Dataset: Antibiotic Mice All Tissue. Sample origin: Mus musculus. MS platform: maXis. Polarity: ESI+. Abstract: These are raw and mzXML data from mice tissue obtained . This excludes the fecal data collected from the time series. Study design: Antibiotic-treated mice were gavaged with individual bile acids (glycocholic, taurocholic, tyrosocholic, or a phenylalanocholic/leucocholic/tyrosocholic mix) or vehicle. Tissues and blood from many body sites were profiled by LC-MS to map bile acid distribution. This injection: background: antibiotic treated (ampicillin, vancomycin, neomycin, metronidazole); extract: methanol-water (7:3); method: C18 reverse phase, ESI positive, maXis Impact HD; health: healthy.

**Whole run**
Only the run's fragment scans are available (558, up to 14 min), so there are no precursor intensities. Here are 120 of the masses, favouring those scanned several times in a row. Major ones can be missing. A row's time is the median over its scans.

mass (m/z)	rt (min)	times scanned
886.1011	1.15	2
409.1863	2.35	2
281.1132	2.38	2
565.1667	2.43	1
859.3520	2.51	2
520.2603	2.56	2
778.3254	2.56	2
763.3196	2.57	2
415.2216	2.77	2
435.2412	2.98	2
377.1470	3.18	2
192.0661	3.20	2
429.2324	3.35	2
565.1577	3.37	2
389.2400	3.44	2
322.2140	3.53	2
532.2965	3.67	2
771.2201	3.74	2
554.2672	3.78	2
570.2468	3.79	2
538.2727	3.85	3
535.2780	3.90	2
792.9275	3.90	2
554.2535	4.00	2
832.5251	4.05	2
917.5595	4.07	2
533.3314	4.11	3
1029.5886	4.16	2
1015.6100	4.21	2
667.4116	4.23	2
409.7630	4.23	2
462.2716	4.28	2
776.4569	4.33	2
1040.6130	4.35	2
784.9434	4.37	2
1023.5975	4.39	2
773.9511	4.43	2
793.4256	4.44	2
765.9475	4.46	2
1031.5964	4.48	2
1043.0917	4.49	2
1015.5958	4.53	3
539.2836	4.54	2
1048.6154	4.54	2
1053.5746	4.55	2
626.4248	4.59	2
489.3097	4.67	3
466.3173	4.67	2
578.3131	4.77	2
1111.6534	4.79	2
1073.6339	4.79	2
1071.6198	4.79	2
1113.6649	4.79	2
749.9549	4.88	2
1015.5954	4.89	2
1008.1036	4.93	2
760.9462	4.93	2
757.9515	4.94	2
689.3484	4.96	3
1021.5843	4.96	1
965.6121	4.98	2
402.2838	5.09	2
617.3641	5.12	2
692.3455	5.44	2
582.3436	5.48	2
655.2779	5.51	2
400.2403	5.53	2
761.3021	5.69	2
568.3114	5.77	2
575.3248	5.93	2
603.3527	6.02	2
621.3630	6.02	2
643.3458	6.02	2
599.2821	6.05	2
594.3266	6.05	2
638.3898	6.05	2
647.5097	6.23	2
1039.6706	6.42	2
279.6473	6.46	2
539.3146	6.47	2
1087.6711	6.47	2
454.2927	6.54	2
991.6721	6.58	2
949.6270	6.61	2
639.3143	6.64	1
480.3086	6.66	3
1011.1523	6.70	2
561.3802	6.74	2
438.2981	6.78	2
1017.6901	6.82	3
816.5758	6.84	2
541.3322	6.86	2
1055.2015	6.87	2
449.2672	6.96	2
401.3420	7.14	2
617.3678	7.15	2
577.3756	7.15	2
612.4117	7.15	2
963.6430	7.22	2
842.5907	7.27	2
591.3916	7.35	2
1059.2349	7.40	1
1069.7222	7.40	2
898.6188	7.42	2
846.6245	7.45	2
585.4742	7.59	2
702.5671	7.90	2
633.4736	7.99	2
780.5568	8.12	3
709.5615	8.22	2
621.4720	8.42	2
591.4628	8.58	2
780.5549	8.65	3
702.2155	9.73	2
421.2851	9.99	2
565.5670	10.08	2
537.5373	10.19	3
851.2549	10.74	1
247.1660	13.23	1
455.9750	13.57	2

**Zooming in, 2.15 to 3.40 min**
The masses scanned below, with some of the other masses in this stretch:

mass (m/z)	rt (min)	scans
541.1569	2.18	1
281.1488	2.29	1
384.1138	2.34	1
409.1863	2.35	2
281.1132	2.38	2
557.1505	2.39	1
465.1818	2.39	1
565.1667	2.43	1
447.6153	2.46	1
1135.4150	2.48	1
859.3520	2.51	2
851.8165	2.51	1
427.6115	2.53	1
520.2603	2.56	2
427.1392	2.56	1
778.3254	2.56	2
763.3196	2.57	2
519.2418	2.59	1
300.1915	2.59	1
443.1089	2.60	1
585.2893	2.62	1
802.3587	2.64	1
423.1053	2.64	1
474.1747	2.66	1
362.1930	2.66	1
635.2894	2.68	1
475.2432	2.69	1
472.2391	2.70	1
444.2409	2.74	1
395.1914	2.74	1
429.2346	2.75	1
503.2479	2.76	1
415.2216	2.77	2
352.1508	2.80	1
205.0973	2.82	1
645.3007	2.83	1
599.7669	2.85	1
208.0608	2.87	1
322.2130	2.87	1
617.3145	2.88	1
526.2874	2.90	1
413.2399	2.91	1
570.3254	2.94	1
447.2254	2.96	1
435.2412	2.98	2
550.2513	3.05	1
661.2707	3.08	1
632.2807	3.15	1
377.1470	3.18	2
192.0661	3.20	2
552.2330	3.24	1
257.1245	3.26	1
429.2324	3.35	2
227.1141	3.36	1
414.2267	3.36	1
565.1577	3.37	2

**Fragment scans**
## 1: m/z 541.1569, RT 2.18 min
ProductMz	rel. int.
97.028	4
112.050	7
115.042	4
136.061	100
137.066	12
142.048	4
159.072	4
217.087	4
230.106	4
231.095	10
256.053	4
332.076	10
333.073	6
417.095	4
Tentative composition C19H26N8O9P+.
Possible structures for C19H25N8O9P [M+H]+ (probability):
  dCpdA, N=c1ccn(C2CC(OP(=O)(O)OCC3OC(n4cnc5c(N)ncnc54)CC3O)C(CO)O2)c(O)n1 0.40
  dApdC, Nc1ccn(C2CC(O)C(COP(=O)(O)OC3CC(n4cnc5c(N)ncnc54)OC3CO)O2)c(=O)n1 0.04
  none of these 0.56
Fragment ions:
  97.028: C5H5O2+
  112.050: C4H6N3O+

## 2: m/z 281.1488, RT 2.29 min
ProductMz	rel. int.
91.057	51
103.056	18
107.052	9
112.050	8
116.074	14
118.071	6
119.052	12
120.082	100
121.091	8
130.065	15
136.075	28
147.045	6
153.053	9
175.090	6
By mass alone: 120.082 C8H10N+. Commonly read as 120.082 (phenylalanine immonium), though other structures fit.

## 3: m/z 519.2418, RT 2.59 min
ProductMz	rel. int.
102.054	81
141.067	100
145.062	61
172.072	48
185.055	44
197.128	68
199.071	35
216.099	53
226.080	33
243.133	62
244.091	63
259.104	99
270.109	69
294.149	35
By mass alone: 102.054 C4H8NO2+.

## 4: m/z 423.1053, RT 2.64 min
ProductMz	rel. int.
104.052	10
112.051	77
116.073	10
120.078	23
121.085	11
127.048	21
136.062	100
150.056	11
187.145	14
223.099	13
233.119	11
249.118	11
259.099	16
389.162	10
By mass alone: 121.085 C5H13O3+.

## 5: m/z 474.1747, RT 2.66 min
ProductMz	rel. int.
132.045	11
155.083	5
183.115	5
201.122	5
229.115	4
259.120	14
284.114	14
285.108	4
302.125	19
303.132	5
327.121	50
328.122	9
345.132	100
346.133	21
Likely Folinic acid, Nc1nc(=O)c2c([nH]1)NCC(CNc1ccc(C(=O)NC(CCC(=O)O)C(=O)O)cc1)N2C=O (C20H23N7O7, [M+H]+). Class: Carboxylic acids and derivatives.
Possible structures for C20H23N7O7 [M+H]+ (probability):
  Folinic acid, Nc1nc(=O)c2c([nH]1)NCC(CNc1ccc(C(=O)NC(CCC(=O)O)C(=O)O)cc1)N2C=O 0.73
  CN1C(=O)c2nc(N)nc(=O)n2CC1CNc1ccc(C(=O)NC(CCC(=O)O)C(=O)O)cc1 0.05
  10-Formyltetrahydrofolate, Nc1nc2c(c(=O)[nH]1)NC(CN(C=O)c1ccc(C(=O)NC(CCC(=O)O)C(=O)O)cc1)CN2 0.03
  none of these 0.19
Fragment ions:
  132.045: C8H6NO+
  155.083: C7H11N2O2+
  303.132: C11H19N4O6+
  345.132: C15H17N6O4+

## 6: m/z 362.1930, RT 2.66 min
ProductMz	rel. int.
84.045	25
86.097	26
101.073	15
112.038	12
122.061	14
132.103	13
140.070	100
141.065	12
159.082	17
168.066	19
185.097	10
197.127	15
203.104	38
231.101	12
Formula candidates: C15H28N3O7+, score 0.16. By mass alone: 101.073 C4H9N2O+, 86.097 C5H12N+, 84.045 C4H6NO+. Commonly read as 86.097 (leucine or isoleucine immonium), 84.045 (glutamate or glutamine fragment), though other structures fit.

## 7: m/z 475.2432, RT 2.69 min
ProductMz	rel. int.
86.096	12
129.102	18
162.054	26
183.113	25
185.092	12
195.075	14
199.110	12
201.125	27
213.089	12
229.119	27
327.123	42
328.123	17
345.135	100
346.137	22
By mass alone: 86.096 C5H12N+.

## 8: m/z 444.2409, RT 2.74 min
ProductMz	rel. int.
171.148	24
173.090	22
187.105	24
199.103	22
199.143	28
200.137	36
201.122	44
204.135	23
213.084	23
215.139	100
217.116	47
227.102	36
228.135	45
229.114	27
No annotation.

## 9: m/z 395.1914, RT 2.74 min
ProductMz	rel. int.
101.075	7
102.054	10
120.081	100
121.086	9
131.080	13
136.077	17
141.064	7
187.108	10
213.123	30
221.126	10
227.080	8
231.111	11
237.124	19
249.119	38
By mass alone: 131.080 C5H11N2O2+, 102.054 C4H8NO2+.

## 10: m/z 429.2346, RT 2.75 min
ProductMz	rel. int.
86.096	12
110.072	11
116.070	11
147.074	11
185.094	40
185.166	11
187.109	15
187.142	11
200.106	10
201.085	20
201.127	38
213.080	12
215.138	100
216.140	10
Tentative composition C19H33N4O7+. This scan alone may not settle the call.
Fragment ions:
  86.096: C5H12N+
  110.072: C5H8N3+
  116.070: C5H10NO2+
  185.094: C8H13N2O3+
  185.166: C10H21N2O+
  187.109: C8H15N2O3+
  200.106: C13H14NO+
  215.138: C10H19N2O3+

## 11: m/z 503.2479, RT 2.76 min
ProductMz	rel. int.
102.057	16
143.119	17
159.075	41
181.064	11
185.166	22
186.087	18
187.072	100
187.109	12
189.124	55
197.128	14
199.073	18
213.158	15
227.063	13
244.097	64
By mass alone: 102.057 C4H8NO2+.

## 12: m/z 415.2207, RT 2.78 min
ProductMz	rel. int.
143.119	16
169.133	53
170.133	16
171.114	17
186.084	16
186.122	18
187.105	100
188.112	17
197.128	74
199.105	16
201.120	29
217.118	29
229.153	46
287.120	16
Composition C18H31N4O7+; not identified further. This scan alone may not settle the call.

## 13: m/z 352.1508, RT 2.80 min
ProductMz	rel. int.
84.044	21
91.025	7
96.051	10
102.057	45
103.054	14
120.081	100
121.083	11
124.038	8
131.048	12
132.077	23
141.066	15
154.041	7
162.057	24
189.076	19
C16H22N3O6+; most likely C16H21N3O6 as [M+H]+. No structure assigned. This scan alone may not settle the call.
Possible structures for C16H21N3O6 [M+H]+ (probability):
  Glu-Gly-Phe, NC(CCC(=O)O)C(=O)NCC(=O)NC(Cc1ccccc1)C(=O)O 0.17
  Gly-Glu-Phe, NCC(=O)NC(CCC(=O)O)C(=O)NC(Cc1ccccc1)C(=O)O 0.07
  Ala-Asp-Phe, CC(N)C(=O)NC(CC(=O)O)C(=O)NC(Cc1ccccc1)C(=O)O 0.03
  Glu-Phe-Gly, NC(CCC(=O)O)C(=O)NC(Cc1ccccc1)C(=O)NCC(=O)O 0.03
  Phe-Glu-Gly, NC(Cc1ccccc1)C(=O)NC(CCC(=O)O)C(=O)NCC(=O)O 0.03
  none of these 0.67
Fragment ions:
  84.044: C4H6NO+
  103.054: C8H7+
  120.081: C8H10N+
  124.038: C6H6NO2+
  132.077: C4H10N3O2+
  141.066: C6H9N2O2+
  162.057: C9H8NO2+
  189.076: C8H13O5+

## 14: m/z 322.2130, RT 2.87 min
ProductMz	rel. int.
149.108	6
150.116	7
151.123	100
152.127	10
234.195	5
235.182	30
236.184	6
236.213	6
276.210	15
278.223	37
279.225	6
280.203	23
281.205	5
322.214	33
C17H28N3O3+; most likely C17H27N3O3 as [M+H]+. No structure assigned. This scan alone may not settle the call.
Fragment ions:
  149.108: C9H13N2+
  151.123: C9H15N2+
  235.182: C14H23N2O+ (C3H5NO2 lost)
  236.213: C14H26N3+ (C3H2O3 lost)
  276.210: C16H26N3O+ (CH2O2 lost)
  278.223: C16H28N3O+ (CO2 lost)
  280.203: C15H26N3O2+ (C2H2O lost)
  322.214: C17H28N3O3+ precursor

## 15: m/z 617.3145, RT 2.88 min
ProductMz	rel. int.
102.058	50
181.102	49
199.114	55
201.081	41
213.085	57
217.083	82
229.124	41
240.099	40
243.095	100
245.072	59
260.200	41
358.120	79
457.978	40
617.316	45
C26H45N6O11+; most likely C26H44N6O11 as [M+H]+. No structure assigned. This scan alone may not settle the call.
Fragment ions:
  181.102: C14H13+
  229.124: C15H17O2+
  240.099: C10H14N3O4+
  358.120: C9H20N5O10+
  617.316: C26H45N6O11+ precursor

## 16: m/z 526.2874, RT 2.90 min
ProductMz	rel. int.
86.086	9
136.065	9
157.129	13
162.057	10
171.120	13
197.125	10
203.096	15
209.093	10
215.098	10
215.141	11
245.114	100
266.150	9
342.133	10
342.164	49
Tentative composition C24H40N5O8+. This scan alone may not settle the call.
Possible structures for C24H39N5O8 [M+H]+ (probability):
  CCC(C)C(N)C(=O)NC(C)C(=O)N1CCCC1C(=O)N1CCCC1C(=O)NC(CCC(=O)O)C(=O)O 0.13
  CCC(C)C(NC(=O)C(C)N)C(=O)N1CCCC1C(=O)N1CCCC1C(=O)NC(CCC(=O)O)C(=O)O (in silico) 0.03
  none of these 0.84
Fragment ions:
  162.057: C9H8NO2+
  197.125: C5H17N4O4+
  209.093: C10H13N2O3+
  215.098: C4H15N4O6+
  215.141: C10H19N2O3+
  245.114: C10H17N2O5+
  266.150: C13H20N3O3+
  342.133: C14H20N3O7+

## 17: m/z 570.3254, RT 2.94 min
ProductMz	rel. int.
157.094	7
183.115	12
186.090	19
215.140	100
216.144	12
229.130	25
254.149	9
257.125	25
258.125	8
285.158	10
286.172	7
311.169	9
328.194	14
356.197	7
C25H44N7O8+; most likely C25H43N7O8 as [M+H]+. No structure assigned.
Fragment ions:
  183.115: C9H15N2O2+
  215.140: C10H19N2O3+
  229.130: C9H17N4O3+
  286.172: C8H24N5O6+
  356.197: C15H26N5O5+

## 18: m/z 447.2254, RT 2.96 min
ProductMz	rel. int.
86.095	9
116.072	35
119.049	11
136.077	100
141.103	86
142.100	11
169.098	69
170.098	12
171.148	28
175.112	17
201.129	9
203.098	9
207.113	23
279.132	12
Tentative composition C22H31N4O6+.
Fragment ions:
  86.095: C5H12N+
  116.072: C5H10NO2+
  119.049: C8H7O+
  136.077: C8H10NO+
  141.103: C7H13N2O+
  169.098: C8H13N2O2+
  170.098: C12H12N+
  171.148: C9H19N2O+
  175.112: C12H15O+
  201.129: C14H17O+
  207.113: C11H15N2O2+

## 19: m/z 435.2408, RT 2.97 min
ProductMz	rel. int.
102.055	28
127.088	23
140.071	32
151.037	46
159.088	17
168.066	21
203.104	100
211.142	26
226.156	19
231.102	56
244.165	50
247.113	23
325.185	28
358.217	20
By mass alone: 127.088 C6H11N2O+, 102.055 C4H8NO2+.

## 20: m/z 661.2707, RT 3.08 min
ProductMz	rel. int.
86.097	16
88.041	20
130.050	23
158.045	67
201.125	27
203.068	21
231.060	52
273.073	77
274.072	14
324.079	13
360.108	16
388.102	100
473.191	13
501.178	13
By mass alone: 88.041 C3H6NO2+, 86.097 C5H12N+. Commonly read as 86.097 (leucine or isoleucine immonium), though other structures fit.

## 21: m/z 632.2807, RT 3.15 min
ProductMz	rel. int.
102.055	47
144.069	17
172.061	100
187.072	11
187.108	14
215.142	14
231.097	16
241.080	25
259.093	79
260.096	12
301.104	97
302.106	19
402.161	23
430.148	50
Tentative composition C26H42N5O13+.
Possible structures for C26H41N5O13 [M+H]+ (probability):
  CC(=O)NC(CCC(=O)O)C(=O)NC(CCC(=O)O)C(=O)NC(CCC(=O)O)C(=O)NC(CC(C)C)C(=O)NC(C)C(=O)O (in silico) 0.08
  CCC(C)C(NC(=O)C(CCC(=O)O)NC(=O)C(CCC(=O)O)NC(=O)C(CCC(=O)O)NC(C)=O)C(=O)NC(C)C(=O)O (in silico) 0.03
  none of these 0.89
Fragment ions:
  102.055: C4H8NO2+
  187.072: C7H11N2O4+
  187.108: C8H15N2O3+
  231.097: C9H15N2O5+
  259.093: C10H15N2O6+
  430.148: C17H24N3O10+

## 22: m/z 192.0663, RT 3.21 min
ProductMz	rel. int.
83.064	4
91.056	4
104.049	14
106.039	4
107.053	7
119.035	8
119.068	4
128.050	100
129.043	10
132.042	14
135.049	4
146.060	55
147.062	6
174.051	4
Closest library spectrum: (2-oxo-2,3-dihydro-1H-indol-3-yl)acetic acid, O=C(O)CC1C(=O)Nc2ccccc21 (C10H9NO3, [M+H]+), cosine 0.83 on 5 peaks; too weak to name it. Formula candidates: C10H10NO3+, score 0.93. If right, neutral C10H9NO3, [M+H]+. If C10H10NO3+: peaks explained: 146.060 C9H8NO+, 128.050 C9H6N+, 104.049 C7H6N+, 91.056 C7H7+. Precursor loses CH2O2 to 146.060, CH2O2 + H2O to 128.050.

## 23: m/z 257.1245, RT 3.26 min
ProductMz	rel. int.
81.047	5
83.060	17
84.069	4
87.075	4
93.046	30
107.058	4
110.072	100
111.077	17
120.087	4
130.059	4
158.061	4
C10H17N4O4+; most likely C10H16N4O4 as [M+H]+. No structure assigned. Class: Carboxylic acids and derivatives.
Possible structures for C10H16N4O4 [M+H]+ (probability):
  Histidylthreonine, CC(O)C(NC(=O)C(N)Cc1c[nH]cn1)C(=O)O 0.42
  Thr-His, CC(O)C(N)C(=O)NC(Cc1cnc[nH]1)C(=O)O 0.07
  none of these 0.51
Fragment ions:
  83.060: C4H7N2+
  93.046: C5H5N2+
  110.072: C5H8N3+

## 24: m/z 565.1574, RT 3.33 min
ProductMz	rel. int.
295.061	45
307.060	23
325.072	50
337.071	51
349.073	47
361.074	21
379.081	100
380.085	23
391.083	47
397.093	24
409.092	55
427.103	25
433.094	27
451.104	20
Composition C26H29O14+; not identified further. Class: Flavonoids.
Fragment ions:
  295.061: C17H11O5+
  307.060: C18H11O5+
  325.072: C18H13O6+
  337.071: C19H13O6+
  397.093: C21H17O8+
  427.103: C22H19O9+
  433.094: C24H17O8+
  451.104: C24H19O9+

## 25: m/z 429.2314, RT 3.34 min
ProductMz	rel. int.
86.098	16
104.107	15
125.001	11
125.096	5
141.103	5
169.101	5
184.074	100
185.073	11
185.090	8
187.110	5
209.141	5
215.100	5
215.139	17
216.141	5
By mass alone: 104.107 C5H14NO+, 86.098 C5H12N+. Commonly read as 104.107 (choline), though other structures fit.

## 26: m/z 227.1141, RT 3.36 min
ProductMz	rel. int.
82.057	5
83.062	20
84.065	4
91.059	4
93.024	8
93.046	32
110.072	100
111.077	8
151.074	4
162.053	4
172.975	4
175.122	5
C9H15N4O3+; most likely C9H14N4O3 as [M+H]+. No structure assigned. Class: Carboxylic acids and derivatives. This scan alone may not settle the call.
Possible structures for C9H14N4O3 [M+H]+ (probability):
  CC(NC(=O)C(N)Cc1cnc[nH]1)C(=O)O 0.33
  Alanylhistidine, CC(N)C(=O)NC(Cc1cnc[nH]1)C(=O)O 0.03
  none of these 0.64
Fragment ions:
  93.046: C5H5N2+
  110.072: C5H8N3+

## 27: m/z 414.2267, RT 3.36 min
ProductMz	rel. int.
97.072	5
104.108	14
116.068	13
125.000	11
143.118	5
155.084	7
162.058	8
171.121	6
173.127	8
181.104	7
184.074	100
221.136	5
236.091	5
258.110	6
A weak lead: LPC 9:0;O, C17H36NO8P, [M+H]+.
Fragment ions:
  104.108: C5H14NO+
  125.000: C2H6O4P+
  155.084: C5H16O3P+
  184.074: C5H15NO4P+
  258.110: C8H21NO6P+

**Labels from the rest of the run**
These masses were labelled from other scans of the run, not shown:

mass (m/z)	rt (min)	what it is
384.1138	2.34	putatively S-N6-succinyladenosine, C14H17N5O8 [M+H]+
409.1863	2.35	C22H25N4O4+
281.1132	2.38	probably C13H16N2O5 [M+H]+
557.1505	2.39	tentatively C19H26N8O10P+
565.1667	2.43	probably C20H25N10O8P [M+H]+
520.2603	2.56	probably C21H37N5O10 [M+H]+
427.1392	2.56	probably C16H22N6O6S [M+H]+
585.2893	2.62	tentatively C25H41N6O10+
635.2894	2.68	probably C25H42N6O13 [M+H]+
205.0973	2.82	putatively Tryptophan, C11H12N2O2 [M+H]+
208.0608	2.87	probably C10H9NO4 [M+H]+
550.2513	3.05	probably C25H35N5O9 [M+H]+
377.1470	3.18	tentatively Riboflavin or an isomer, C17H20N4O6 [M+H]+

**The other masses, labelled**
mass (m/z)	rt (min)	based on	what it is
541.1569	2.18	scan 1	tentatively C19H26N8O9P+
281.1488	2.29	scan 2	unknown
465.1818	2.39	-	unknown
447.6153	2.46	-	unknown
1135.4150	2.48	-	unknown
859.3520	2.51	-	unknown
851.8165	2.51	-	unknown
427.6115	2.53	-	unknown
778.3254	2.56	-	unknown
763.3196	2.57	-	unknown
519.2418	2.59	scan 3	unknown
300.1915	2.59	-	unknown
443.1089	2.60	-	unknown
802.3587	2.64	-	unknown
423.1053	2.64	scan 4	unknown
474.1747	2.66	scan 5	likely Folinic acid, C20H23N7O7 [M+H]+
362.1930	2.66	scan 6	unknown
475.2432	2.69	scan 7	unknown
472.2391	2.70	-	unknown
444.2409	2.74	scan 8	unknown
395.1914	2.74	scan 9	unknown
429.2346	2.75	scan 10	tentatively C19H33N4O7+
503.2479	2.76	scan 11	unknown
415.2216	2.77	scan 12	probably C18H31N4O7+
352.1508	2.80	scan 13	probably C16H21N3O6 [M+H]+
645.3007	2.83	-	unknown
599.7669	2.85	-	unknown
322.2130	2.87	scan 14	probably C17H27N3O3 [M+H]+
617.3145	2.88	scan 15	probably C26H44N6O11 [M+H]+
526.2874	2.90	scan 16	tentatively C24H40N5O8+
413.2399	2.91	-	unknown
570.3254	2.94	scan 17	probably C25H43N7O8 [M+H]+
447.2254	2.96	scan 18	tentatively C22H31N4O6+
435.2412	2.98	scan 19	unknown
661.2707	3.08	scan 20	unknown
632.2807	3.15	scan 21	tentatively C26H42N5O13+
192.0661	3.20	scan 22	unknown
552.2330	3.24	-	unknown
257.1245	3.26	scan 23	probably C10H16N4O4 [M+H]+
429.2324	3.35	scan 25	unknown
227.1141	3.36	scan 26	probably C9H14N4O3 [M+H]+
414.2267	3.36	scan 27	tentatively LPC 9:0;O, C17H36NO8P [M+H]+
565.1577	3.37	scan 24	C26H29O14+